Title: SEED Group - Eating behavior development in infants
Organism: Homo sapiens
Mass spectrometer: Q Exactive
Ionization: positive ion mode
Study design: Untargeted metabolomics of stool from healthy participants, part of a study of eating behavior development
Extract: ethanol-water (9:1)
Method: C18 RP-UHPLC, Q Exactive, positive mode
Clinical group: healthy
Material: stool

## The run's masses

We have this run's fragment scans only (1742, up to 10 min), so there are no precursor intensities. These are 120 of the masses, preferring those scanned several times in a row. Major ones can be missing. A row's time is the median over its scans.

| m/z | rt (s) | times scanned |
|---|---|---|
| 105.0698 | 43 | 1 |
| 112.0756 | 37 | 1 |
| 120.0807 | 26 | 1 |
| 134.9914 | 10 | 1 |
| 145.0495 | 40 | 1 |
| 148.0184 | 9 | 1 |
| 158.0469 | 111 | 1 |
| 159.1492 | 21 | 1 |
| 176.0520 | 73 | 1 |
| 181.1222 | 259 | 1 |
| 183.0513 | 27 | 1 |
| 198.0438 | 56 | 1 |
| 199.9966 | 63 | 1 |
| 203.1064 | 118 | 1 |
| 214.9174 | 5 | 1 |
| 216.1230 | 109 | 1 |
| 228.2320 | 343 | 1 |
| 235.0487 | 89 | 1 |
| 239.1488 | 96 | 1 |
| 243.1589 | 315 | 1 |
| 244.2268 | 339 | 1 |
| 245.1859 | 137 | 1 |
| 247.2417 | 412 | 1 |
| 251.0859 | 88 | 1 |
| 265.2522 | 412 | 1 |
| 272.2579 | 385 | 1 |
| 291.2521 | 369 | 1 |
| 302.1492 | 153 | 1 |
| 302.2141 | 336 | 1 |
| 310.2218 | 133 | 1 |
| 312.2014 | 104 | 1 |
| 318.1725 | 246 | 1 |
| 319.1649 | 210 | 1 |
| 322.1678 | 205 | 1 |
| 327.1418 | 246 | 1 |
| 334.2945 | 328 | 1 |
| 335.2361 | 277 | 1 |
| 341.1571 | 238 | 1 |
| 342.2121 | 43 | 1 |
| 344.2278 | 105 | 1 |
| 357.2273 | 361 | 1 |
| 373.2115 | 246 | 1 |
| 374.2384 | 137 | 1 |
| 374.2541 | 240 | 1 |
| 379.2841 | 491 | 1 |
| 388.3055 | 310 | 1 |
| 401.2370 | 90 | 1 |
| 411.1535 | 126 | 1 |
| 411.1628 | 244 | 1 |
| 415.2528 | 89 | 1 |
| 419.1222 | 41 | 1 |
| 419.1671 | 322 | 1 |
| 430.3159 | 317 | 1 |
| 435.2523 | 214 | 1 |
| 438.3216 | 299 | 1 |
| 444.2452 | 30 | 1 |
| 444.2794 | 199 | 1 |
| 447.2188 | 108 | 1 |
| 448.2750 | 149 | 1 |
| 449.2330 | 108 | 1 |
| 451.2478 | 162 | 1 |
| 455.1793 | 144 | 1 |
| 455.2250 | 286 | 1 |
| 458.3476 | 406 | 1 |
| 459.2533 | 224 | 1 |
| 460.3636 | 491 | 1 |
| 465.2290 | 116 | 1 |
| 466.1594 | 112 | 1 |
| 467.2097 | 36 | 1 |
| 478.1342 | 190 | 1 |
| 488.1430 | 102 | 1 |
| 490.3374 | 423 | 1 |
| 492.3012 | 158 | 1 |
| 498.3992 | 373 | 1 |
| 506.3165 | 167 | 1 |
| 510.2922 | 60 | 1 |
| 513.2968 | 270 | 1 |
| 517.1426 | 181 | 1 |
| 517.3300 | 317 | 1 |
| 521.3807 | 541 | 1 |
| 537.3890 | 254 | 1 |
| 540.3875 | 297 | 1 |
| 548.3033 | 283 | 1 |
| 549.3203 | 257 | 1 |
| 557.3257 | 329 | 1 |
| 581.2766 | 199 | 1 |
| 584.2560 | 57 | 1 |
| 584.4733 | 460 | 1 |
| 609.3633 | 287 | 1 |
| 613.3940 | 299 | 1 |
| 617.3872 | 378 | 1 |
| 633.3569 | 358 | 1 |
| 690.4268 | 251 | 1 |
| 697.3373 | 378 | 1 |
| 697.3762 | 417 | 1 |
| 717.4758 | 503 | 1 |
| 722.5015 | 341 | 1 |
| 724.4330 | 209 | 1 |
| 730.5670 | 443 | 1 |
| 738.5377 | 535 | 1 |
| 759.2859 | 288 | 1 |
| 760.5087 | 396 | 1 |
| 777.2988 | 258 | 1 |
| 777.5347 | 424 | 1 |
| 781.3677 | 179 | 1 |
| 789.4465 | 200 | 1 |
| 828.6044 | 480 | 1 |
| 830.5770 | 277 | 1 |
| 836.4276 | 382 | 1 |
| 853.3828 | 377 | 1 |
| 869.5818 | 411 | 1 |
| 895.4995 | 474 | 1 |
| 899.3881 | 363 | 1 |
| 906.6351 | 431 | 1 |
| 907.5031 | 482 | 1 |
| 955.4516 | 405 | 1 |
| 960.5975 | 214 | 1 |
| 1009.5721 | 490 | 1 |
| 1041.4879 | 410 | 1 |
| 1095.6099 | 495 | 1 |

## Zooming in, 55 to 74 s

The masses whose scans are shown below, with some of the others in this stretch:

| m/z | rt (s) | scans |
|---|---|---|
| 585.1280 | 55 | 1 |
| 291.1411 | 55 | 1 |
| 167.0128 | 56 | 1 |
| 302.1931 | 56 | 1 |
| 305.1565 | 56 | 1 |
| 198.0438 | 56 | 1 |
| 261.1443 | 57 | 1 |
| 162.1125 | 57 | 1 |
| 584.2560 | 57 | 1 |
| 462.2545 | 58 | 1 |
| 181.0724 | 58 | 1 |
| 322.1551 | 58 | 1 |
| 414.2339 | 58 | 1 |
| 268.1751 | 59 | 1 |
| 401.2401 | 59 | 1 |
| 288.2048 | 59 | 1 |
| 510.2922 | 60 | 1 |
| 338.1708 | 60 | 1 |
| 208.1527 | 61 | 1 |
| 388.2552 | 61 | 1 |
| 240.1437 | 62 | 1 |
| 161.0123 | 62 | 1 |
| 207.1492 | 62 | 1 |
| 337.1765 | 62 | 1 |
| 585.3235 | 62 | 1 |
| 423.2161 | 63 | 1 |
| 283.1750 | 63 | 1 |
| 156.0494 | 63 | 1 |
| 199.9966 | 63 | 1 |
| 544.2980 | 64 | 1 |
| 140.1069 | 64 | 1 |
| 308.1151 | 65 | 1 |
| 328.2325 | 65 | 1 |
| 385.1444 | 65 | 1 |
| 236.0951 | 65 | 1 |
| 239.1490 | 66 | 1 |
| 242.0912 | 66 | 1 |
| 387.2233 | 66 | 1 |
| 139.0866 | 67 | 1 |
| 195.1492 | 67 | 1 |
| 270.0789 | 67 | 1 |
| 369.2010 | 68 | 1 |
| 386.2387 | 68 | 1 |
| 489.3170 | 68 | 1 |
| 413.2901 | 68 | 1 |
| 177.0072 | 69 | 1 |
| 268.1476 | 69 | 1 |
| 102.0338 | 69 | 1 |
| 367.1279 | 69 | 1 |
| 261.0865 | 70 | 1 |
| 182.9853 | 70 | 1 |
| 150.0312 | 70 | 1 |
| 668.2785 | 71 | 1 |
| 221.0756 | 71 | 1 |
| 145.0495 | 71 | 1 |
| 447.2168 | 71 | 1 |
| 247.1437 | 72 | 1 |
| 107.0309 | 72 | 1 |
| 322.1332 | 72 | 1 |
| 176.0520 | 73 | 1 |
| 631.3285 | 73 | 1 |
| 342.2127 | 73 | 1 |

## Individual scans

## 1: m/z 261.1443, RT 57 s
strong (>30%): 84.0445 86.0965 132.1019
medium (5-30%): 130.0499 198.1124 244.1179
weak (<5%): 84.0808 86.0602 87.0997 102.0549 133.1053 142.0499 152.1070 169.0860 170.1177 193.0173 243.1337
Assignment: Neutral formula C11H20N2O5 ([M+H]+); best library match gamma-Glutamylleucine, SMILES CC(C)CC(N=C(O)CCC(N)C(=O)O)C(=O)O. No standard was run, so an isomer is possible.
Annotated peaks: 84.0445 = C4H6NO+ | 86.0602 = C4H8NO+ | 86.0965 = C5H12N+ | 102.0549 = C4H8NO2+ | 130.0499 = C5H8NO3+ | 132.1019 = C6H14NO2+ | 142.0499 = C6H8NO3+ | 152.1070 = C9H14NO+ | 169.0860 = C9H13O3+ | 170.1177 = C9H16NO2+ | 198.1124 = C10H16NO3+ | 243.1337 = C11H19N2O4+ | 244.1179 = C11H18NO5+

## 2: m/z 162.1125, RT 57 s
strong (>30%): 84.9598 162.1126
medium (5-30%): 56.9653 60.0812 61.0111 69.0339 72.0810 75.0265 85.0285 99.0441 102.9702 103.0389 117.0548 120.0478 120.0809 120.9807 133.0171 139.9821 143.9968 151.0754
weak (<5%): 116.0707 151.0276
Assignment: Tentative composition C7H16NO3+. Much of the strong signal is not assigned to this ion.

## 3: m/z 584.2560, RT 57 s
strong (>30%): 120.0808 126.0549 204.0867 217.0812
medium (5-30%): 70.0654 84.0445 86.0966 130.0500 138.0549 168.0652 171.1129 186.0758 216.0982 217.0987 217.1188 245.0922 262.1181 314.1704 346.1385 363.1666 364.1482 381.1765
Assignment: Ion C25H38N5O11+, likely [M+H]+ of C25H37N5O11; structure open.
Candidates for C25H37N5O11 [M+H]+, with the chance of each: CC(=O)NC1C(NC(=O)CC(NC(=O)C(N)Cc2ccccc2)C(=O)NC(C(=O)O)C(C)O)OC(CO)C(O)C1O (in silico), p=0.06 | CC(=O)NC1C(OC(C)C(NC(=O)C(CC(N)=O)NC(=O)C(N)Cc2ccccc2)C(=O)O)OC(CO)C(O)C1O (in silico), p=0.04 | not listed, p=0.90
Annotated peaks: 70.0654 = C4H8N+ | 84.0445 = C4H6NO+ | 86.0966 = C5H12N+ | 120.0808 = C8H10N+ | 126.0549 = C6H8NO2+ | 130.0500 = C5H8NO3+ | 138.0549 = C7H8NO2+ | 168.0652 = C8H10NO3+ | 171.1129 = C8H15N2O2+ | 186.0758 = C8H12NO4+ | 204.0867 = C8H14NO5+ | 216.0982 = C8H14N3O4+ | 217.0812 = C8H13N2O5+ | 217.1188 = C9H17N2O4+ | 245.0922 = C13H13N2O3+ | 262.1181 = C13H16N3O3+ | 314.1704 = C14H24N3O5+ | 346.1385 = C17H20N3O5+ | 364.1482 = C14H24N2O9+• | 381.1765 = C17H25N4O6+

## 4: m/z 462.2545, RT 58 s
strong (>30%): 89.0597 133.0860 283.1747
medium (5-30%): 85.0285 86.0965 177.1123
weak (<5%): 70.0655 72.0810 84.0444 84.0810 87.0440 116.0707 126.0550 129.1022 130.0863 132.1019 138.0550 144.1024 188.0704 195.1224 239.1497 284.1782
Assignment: Ion C18H40NO12+, likely [M+NH4]+ of C18H36O12; structure open.
Candidates for C18H36O12 [M+NH4]+, with the chance of each: OCCOCCOCCOCCOCCOCCOC1OC(CO)C(O)C(O)C1O (in silico), p=0.20 | not listed, p=0.80
Annotated peaks: 85.0285 = C4H5O2+ | 89.0597 = C4H9O2+ | 177.1123 = C8H17O4+ | 283.1747 = C12H27O7+

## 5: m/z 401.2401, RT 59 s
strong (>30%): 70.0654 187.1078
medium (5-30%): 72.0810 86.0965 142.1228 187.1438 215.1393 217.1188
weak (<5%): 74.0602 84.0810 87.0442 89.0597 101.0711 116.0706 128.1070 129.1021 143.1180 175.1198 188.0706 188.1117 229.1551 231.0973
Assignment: Ion C18H33N4O6+, likely [M+H]+ of C18H32N4O6; structure open. Likely class: Polypeptides.
Candidates for C18H32N4O6 [M+H]+, with the chance of each: CCC(C)C(NC(=O)C(N)C(C)O)C(=O)N1CCCC1C(=O)NC(C)C(=O)O (in silico), p=0.08 | CC(C)CC(NC(=O)C(N)C(C)O)C(=O)N1CCCC1C(=O)NC(C)C(=O)O (in silico), p=0.06 | not listed, p=0.86
Annotated peaks: 70.0654 = C4H8N+ | 72.0810 = C4H10N+ | 86.0965 = C5H12N+ | 87.0442 = C4H7O2+ | 101.0711 = C4H9N2O+ | 142.1228 = C8H16NO+ | 187.1078 = C8H15N2O3+ | 187.1438 = C9H19N2O2+ | 215.1393 = C10H19N2O3+ | 217.1188 = C9H17N2O4+ | 229.1551 = C11H21N2O3+ | 231.0973 = C9H15N2O5+

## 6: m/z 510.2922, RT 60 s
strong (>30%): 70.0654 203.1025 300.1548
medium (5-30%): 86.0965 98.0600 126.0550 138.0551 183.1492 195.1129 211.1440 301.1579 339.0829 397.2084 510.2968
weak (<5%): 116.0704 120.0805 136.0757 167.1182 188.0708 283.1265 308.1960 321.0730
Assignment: Ion C24H40N5O7+, likely [M+H]+ of C24H39N5O7; structure open.
Annotated peaks: 70.0654 = C4H8N+ | 86.0965 = C5H12N+ | 98.0600 = C5H8NO+ | 126.0550 = C6H8NO2+ | 138.0551 = C7H8NO2+ | 183.1492 = C10H19N2O+ | 188.0708 = C11H10NO2+ | 195.1129 = C10H15N2O2+ | 203.1025 = C8H15N2O4+ | 211.1440 = C11H19N2O2+ | 300.1548 = C13H22N3O5+ | 308.1960 = C16H26N3O3+ | 397.2084 = C18H29N4O6+ | 510.2968 = precursor

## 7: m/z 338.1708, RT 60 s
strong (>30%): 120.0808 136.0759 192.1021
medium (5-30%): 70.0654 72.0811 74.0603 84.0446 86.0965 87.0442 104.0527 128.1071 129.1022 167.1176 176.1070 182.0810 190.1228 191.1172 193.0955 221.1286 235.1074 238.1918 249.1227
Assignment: Ion C16H24N3O5+, likely [M+H]+ of C16H23N3O5; structure open.
Annotated peaks: 70.0654 = C4H8N+ | 72.0811 = C4H10N+ | 74.0603 = C3H8NO+ | 84.0446 = C4H6NO+ | 86.0965 = C5H12N+ | 87.0442 = C4H7O2+ | 120.0808 = C8H10N+ | 128.1071 = C7H14NO+ | 129.1022 = C6H13N2O+ | 136.0759 = C8H10NO+ | 167.1176 = C9H15N2O+ | 176.1070 = C11H14NO+ | 182.0810 = C9H12NO3+ | 190.1228 = C12H16NO+ | 191.1172 = C11H15N2O+ | 192.1021 = C11H14NO2+ | 221.1286 = C12H17N2O2+ | 235.1074 = C12H15N2O3+ | 238.1918 = C13H24N3O+ | 249.1227 = C13H17N2O3+

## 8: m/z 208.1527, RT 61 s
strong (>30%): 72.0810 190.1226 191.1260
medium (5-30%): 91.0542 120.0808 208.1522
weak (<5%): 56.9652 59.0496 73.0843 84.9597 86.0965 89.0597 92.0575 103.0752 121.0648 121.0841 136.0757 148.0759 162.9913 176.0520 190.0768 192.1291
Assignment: Ion C12H19N2O+, likely [M+H]+ of C12H18N2O; structure open. The selected precursor is its M+1 isotope peak.

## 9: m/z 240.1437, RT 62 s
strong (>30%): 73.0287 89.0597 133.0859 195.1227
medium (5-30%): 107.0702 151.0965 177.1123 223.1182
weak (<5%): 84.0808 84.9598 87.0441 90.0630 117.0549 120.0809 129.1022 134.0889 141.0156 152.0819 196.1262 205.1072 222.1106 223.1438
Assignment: Ion formula C9H22NO6+; adduct and structure open.
Annotated peaks: 73.0287 = C3H5O2+ | 89.0597 = C4H9O2+ | 107.0702 = C4H11O3+ | 151.0965 = C6H15O4+ | 177.1123 = C8H17O4+ | 195.1227 = C8H19O5+ | 223.1182 = C9H19O6+

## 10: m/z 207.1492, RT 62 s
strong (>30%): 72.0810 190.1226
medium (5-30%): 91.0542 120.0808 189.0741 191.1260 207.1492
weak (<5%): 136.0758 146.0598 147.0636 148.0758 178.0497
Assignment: Ion C12H19N2O+, likely [M+H]+ of C12H18N2O; structure open.
Candidates for C12H18N2O [M+H]+, with the chance of each: N-(4-aminobutyl)-2-phenylacetamide, NCCCCNC(=O)Cc1ccccc1 (in silico), p=0.22 | not listed, p=0.78
Annotated peaks: 72.0810 = C4H10N+ | 91.0542 = C7H7+ | 120.0808 = C8H10N+ | 190.1226 = C12H16NO+ | 207.1492 = precursor

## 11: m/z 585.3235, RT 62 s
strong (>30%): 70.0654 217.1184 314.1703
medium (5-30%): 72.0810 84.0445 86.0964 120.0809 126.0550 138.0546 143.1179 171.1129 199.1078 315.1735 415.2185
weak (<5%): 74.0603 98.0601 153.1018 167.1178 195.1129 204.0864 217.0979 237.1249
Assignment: Ion C26H45N6O9+, likely [M+H]+ of C26H44N6O9; structure open.
Annotated peaks: 70.0654 = C4H8N+ | 72.0810 = C4H10N+ | 84.0445 = C4H6NO+ | 86.0964 = C5H12N+ | 98.0601 = C5H8NO+ | 120.0809 = C8H10N+ | 126.0550 = C6H8NO2+ | 138.0546 = C7H8NO2+ | 143.1179 = C7H15N2O+ | 171.1129 = C8H15N2O2+ | 195.1129 = C10H15N2O2+ | 199.1078 = C9H15N2O3+ | 204.0864 = C8H14NO5+ | 217.1184 = C9H17N2O4+ | 314.1703 = C14H24N3O5+ | 415.2185 = C18H31N4O7+

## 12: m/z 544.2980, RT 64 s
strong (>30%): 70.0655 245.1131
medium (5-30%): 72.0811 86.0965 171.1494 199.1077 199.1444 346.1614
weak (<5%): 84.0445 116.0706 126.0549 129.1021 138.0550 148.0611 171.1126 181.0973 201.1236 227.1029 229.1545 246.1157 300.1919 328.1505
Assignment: Ion C24H42N5O9+, likely [M+H]+ of C24H41N5O9; structure open.
Candidates for C24H41N5O9 [M+H]+, with the chance of each: CC(C)C(N)C(=O)NC(C(=O)NC(C(=O)N1CCCC1C(=O)NC(CCC(=O)O)C(=O)O)C(C)O)C(C)C (in silico), p=0.16 | not listed, p=0.84
Annotated peaks: 70.0655 = C4H8N+ | 72.0811 = C4H10N+ | 84.0445 = C4H6NO+ | 86.0965 = C5H12N+ | 129.1021 = C6H13N2O+ | 138.0550 = C7H8NO2+ | 171.1126 = C8H15N2O2+ | 171.1494 = C9H19N2O+ | 199.1077 = C9H15N2O3+ | 199.1444 = C10H19N2O2+ | 201.1236 = C9H17N2O3+ | 245.1131 = C10H17N2O5+ | 300.1919 = C14H26N3O4+ | 346.1614 = C14H24N3O7+

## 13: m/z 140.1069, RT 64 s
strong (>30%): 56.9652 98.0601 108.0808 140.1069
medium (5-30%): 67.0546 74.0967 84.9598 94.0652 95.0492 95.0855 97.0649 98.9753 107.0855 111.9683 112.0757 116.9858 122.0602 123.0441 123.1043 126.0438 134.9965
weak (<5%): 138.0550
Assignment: Ion C8H14NO+, likely [M+H]+ of C8H13NO; structure open.
Annotated peaks: 67.0546 = C5H7+ | 74.0967 = C4H12N+ | 94.0652 = C6H8N+ | 95.0492 = C6H7O+ | 95.0855 = C7H11+ | 97.0649 = C6H9O+ | 98.0601 = C5H8NO+ | 108.0808 = C7H10N+ | 112.0757 = C6H10NO+ | 140.1069 = precursor

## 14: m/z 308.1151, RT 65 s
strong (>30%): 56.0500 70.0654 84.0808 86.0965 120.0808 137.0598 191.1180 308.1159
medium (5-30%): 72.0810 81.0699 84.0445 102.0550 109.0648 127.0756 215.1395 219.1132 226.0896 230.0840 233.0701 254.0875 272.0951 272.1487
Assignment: Mass differences fit 2 H2O to 272.0951. Low-mass fragments fit 127.0756 C7H11O2+, 120.0808 C8H10N+, 109.0648 C7H9O+, 102.0550 C4H8NO2+, 86.0965 C5H12N+, 84.0808 C5H10N+, 84.0445 C4H6NO+, 81.0699 C6H9+, 72.0810 C4H10N+, 70.0654 C4H8N+, 56.0500 C3H6N+. Possible markers: 120.0808 (phenylalanine immonium), 86.0965 (leucine or isoleucine immonium), 84.0808 (lysine or pipecolate immonium).

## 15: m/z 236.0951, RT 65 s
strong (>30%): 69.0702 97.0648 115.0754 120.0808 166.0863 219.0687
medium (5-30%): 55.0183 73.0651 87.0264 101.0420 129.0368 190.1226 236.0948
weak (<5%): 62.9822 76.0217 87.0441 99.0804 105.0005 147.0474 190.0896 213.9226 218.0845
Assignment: Ion C9H18NO4S+, likely [M+H]+ of C9H17NO4S; structure open. Likely class: Carboxylic acids and derivatives.
Candidates for C9H17NO4S [M+H]+, with the chance of each: 6-(2-amino-2-carboxyethyl)sulfanylhexanoic acid, NC(CSCCCCCC(=O)O)C(=O)O, p=0.41 | CCCC(CC(=O)O)SCC(N)C(=O)O (in silico), p=0.03 | not listed, p=0.56
Annotated peaks: 55.0183 = C3H3O+ | 69.0702 = C5H9+ | 73.0651 = C4H9O+ | 87.0264 = C4H7S+ | 87.0441 = C4H7O2+ | 97.0648 = C6H9O+ | 101.0420 = C5H9S+ | 115.0754 = C6H11O2+ | 120.0808 = C8H10N+ | 129.0368 = C6H9OS+ | 166.0863 = C9H12NO2+ | 219.0687 = C9H15O4S+ | 236.0948 = precursor

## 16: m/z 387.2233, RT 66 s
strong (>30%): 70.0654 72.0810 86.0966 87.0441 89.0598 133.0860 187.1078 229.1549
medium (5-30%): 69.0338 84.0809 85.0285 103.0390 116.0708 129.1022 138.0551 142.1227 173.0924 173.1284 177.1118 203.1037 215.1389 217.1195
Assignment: Ion C17H31N4O6+, likely [M+H]+ of C17H30N4O6; structure open.
Annotated peaks: 69.0338 = C4H5O+ | 70.0654 = C4H8N+ | 72.0810 = C4H10N+ | 84.0809 = C5H10N+ | 85.0285 = C4H5O2+ | 86.0966 = C5H12N+ | 87.0441 = C4H7O2+ | 89.0598 = C4H9O2+ | 103.0390 = C4H7O3+ | 116.0708 = C5H10NO2+ | 129.1022 = C6H13N2O+ | 138.0551 = C7H8NO2+ | 142.1227 = C8H16NO+ | 173.0924 = C7H13N2O3+ | 173.1284 = C8H17N2O2+ | 177.1118 = C8H17O4+ | 187.1078 = C8H15N2O3+ | 215.1389 = C10H19N2O3+ | 229.1549 = C11H21N2O3+

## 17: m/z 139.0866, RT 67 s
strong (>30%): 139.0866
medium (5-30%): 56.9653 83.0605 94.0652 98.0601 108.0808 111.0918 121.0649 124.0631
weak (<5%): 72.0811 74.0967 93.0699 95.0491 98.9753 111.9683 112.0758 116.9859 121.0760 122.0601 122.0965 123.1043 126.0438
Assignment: Ion formula C7H11N2O+; adduct and structure open.
Annotated peaks: 72.0811 = C4H10N+ | 83.0605 = C4H7N2+ | 94.0652 = C6H8N+ | 95.0491 = C6H7O+ | 98.0601 = C5H8NO+ | 111.0918 = C6H11N2+ | 112.0758 = C6H10NO+ | 121.0760 = C7H9N2+ | 122.0601 = C7H8NO+ | 124.0631 = C6H8N2O+• | 139.0866 = precursor

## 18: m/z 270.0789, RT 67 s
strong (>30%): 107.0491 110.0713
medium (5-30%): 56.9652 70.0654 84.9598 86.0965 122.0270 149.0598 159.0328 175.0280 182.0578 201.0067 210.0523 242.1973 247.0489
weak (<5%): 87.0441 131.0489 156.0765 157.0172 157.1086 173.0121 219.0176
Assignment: Low-mass fragments fit 107.0491 C7H7O+, 86.0965 C5H12N+, 70.0654 C4H8N+.

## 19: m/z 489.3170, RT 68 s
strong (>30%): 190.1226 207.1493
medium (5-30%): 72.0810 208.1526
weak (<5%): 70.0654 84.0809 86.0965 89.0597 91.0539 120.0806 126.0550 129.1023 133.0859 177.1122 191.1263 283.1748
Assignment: Candidate ion formulas, none certain: C24H45N2O8+ 0.54. Under C24H45N2O8+: assigned product ions: 283.1748 C12H27O7+, 207.1493 C12H19N2O+, 190.1226 C12H16NO+, 72.0810 C4H10N+.

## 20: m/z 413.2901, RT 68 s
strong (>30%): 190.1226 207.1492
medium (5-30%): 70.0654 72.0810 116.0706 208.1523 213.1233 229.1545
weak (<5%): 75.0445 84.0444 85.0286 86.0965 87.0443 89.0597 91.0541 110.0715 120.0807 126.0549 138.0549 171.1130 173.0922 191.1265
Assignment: Ion formula C24H37N4O2+; adduct and structure open. Likely class: Benzene and substituted derivatives.
Annotated peaks: 70.0654 = C4H8N+ | 72.0810 = C4H10N+ | 86.0965 = C5H12N+ | 116.0706 = C5H10NO2+ | 120.0807 = C8H10N+ | 190.1226 = C12H16NO+ | 207.1492 = C12H19N2O+

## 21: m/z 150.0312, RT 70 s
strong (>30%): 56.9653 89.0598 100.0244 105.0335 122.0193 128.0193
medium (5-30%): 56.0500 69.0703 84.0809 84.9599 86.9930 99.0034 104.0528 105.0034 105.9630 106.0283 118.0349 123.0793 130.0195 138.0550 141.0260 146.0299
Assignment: Low-mass fragments fit 89.0598 C4H9O2+, 69.0703 C5H9+, 56.0500 C3H6N+. Possible markers: 89.0598 (polyethylene glycol unit).

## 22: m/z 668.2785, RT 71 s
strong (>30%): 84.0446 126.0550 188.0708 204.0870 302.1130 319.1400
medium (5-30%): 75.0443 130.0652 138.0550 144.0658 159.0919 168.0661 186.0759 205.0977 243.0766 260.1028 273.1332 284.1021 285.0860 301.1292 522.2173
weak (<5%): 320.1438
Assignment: Ion C29H42N5O13+, likely [M+H]+ of C29H41N5O13; structure open.
Annotated peaks: 75.0443 = C3H7O2+ | 84.0446 = C4H6NO+ | 126.0550 = C6H8NO2+ | 130.0652 = C9H8N+ | 138.0550 = C7H8NO2+ | 144.0658 = C6H10NO3+ | 159.0919 = C10H11N2+ | 168.0661 = C8H10NO3+ | 186.0759 = C8H12NO4+ | 188.0708 = C11H10NO2+ | 204.0870 = C8H14NO5+ | 205.0977 = C11H13N2O2+ | 243.0766 = C13H11N2O3+ | 260.1028 = C13H14N3O3+ | 273.1332 = C13H21O6+ | 284.1021 = C15H14N3O3+ | 302.1130 = C15H16N3O4+

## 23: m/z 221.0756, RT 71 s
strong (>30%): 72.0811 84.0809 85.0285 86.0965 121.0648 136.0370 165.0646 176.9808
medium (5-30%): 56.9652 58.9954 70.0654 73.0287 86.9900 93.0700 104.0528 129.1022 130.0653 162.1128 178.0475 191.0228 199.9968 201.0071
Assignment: Low-mass fragments fit 130.0653 C9H8N+, 121.0648 C8H9O+, 93.0700 C7H9+, 85.0285 C4H5O2+, 73.0287 C3H5O2+, 70.0654 C4H8N+. Possible markers: 130.0653 (indole methylene), 70.0654 (proline immonium).

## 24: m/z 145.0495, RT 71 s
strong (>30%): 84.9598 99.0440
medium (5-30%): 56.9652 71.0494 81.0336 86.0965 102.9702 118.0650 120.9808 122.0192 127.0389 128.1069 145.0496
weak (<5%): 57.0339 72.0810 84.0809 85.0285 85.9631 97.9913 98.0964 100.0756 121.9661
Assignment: Mass differences fit CH2O2 to 99.0440. Low-mass fragments fit 127.0389 C6H7O3+, 99.0440 C5H7O2+, 81.0336 C5H5O+, 71.0494 C4H7O+.

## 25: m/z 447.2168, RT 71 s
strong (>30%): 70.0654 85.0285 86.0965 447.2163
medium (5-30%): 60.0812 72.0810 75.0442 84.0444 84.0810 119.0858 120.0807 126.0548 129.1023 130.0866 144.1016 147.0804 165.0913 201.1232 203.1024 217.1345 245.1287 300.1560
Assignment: Low-mass fragments fit 165.0913 C10H13O2+, 130.0866 C6H12NO2+, 129.1023 C6H13N2O+, 126.0548 C6H8NO2+, 120.0807 C8H10N+, 119.0858 C9H11+, 86.0965 C5H12N+, 85.0285 C4H5O2+, 84.0810 C5H10N+, 84.0444 C4H6NO+, 75.0442 C3H7O2+, 72.0810 C4H10N+, 70.0654 C4H8N+, 60.0812 C3H10N+. Possible markers: 120.0807 (phenylalanine immonium), 86.0965 (leucine or isoleucine immonium), 85.0285 (the acylcarnitine marker). Candidate ion formulas, none certain: C20H35N2O7S+ 0.10.

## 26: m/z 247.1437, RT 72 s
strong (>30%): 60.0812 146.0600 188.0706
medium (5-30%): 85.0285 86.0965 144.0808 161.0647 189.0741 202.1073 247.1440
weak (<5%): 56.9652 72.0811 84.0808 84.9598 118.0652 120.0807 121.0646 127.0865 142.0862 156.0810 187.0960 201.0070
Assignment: [M+H]+ of C14H18N2O2. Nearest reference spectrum Hypaphorine, C[N+](C)(C)C(Cc1c[nH]c2ccccc12)C(=O)[O-]; the fit is partial, so an isomer is as likely.
Annotated peaks: 60.0812 = C3H10N+ | 118.0652 = C8H8N+ | 144.0808 = C10H10N+ | 146.0600 = C9H8NO+ | 188.0706 = C11H10NO2+ | 247.1440 = precursor

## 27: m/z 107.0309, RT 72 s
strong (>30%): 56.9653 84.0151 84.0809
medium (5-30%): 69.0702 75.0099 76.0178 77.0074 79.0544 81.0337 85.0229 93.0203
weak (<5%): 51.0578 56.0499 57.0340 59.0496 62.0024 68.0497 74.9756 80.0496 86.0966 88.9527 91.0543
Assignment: No annotation.

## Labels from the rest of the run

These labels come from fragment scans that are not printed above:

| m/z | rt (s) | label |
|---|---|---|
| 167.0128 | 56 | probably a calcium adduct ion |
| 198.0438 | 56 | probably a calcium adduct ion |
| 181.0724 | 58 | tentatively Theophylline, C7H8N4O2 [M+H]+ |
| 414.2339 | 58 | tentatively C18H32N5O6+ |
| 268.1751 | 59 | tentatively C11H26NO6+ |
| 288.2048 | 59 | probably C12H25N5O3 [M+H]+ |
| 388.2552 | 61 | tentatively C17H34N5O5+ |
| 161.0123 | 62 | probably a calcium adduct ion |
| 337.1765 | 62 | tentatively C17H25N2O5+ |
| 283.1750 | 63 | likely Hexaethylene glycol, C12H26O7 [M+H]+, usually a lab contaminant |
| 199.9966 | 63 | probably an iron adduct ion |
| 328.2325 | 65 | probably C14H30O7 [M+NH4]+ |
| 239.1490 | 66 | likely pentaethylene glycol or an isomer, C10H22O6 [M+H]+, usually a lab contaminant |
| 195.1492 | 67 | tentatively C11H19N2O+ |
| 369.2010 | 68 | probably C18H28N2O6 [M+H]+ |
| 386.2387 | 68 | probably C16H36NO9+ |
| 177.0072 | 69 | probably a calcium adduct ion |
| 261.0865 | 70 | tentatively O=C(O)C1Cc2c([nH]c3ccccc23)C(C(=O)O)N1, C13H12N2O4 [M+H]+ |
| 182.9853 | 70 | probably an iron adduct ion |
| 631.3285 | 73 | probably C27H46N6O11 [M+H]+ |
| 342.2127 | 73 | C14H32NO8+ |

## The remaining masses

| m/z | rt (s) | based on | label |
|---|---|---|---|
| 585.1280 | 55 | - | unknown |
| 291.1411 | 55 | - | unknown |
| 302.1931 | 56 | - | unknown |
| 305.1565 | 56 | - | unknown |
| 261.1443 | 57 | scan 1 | putatively gamma-Glutamylleucine or an isomer, C11H20N2O5 [M+H]+ |
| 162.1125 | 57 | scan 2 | tentatively C7H16NO3+ (the spectrum may be mixed) |
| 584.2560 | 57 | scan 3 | probably C25H37N5O11 [M+H]+ |
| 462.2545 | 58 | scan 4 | probably C18H36O12 [M+NH4]+ |
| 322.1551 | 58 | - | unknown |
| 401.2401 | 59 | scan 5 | probably C18H32N4O6 [M+H]+ |
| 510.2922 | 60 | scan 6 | probably C24H39N5O7 [M+H]+ |
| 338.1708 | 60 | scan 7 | probably C16H23N3O5 [M+H]+ |
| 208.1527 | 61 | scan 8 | perhaps an isotope peak of C12H19N2O+ |
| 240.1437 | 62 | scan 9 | C9H22NO6+ |
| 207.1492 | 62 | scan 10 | probably C12H18N2O [M+H]+ |
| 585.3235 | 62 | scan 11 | probably C26H44N6O9 [M+H]+ |
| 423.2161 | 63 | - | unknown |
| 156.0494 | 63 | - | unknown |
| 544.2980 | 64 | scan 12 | probably C24H41N5O9 [M+H]+ |
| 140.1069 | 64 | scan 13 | probably C8H13NO [M+H]+ |
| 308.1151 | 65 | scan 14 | unknown |
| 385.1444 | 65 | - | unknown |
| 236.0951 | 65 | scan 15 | probably C9H17NO4S [M+H]+ |
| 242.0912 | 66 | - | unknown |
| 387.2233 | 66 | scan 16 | probably C17H30N4O6 [M+H]+ |
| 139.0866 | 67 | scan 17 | C7H11N2O+ |
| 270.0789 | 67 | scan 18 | unknown |
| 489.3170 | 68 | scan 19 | unknown |
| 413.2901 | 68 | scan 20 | C24H37N4O2+ |
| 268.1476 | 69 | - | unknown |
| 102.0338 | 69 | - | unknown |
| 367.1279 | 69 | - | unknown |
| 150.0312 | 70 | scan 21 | unknown |
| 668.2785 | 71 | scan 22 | probably C29H41N5O13 [M+H]+ |
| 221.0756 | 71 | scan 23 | unknown |
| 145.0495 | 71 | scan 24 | unknown |
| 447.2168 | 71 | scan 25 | unknown |
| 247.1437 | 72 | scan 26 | tentatively Hypaphorine or an isomer, C14H18N2O2 [M+H]+ |
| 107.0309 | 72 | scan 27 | unknown |
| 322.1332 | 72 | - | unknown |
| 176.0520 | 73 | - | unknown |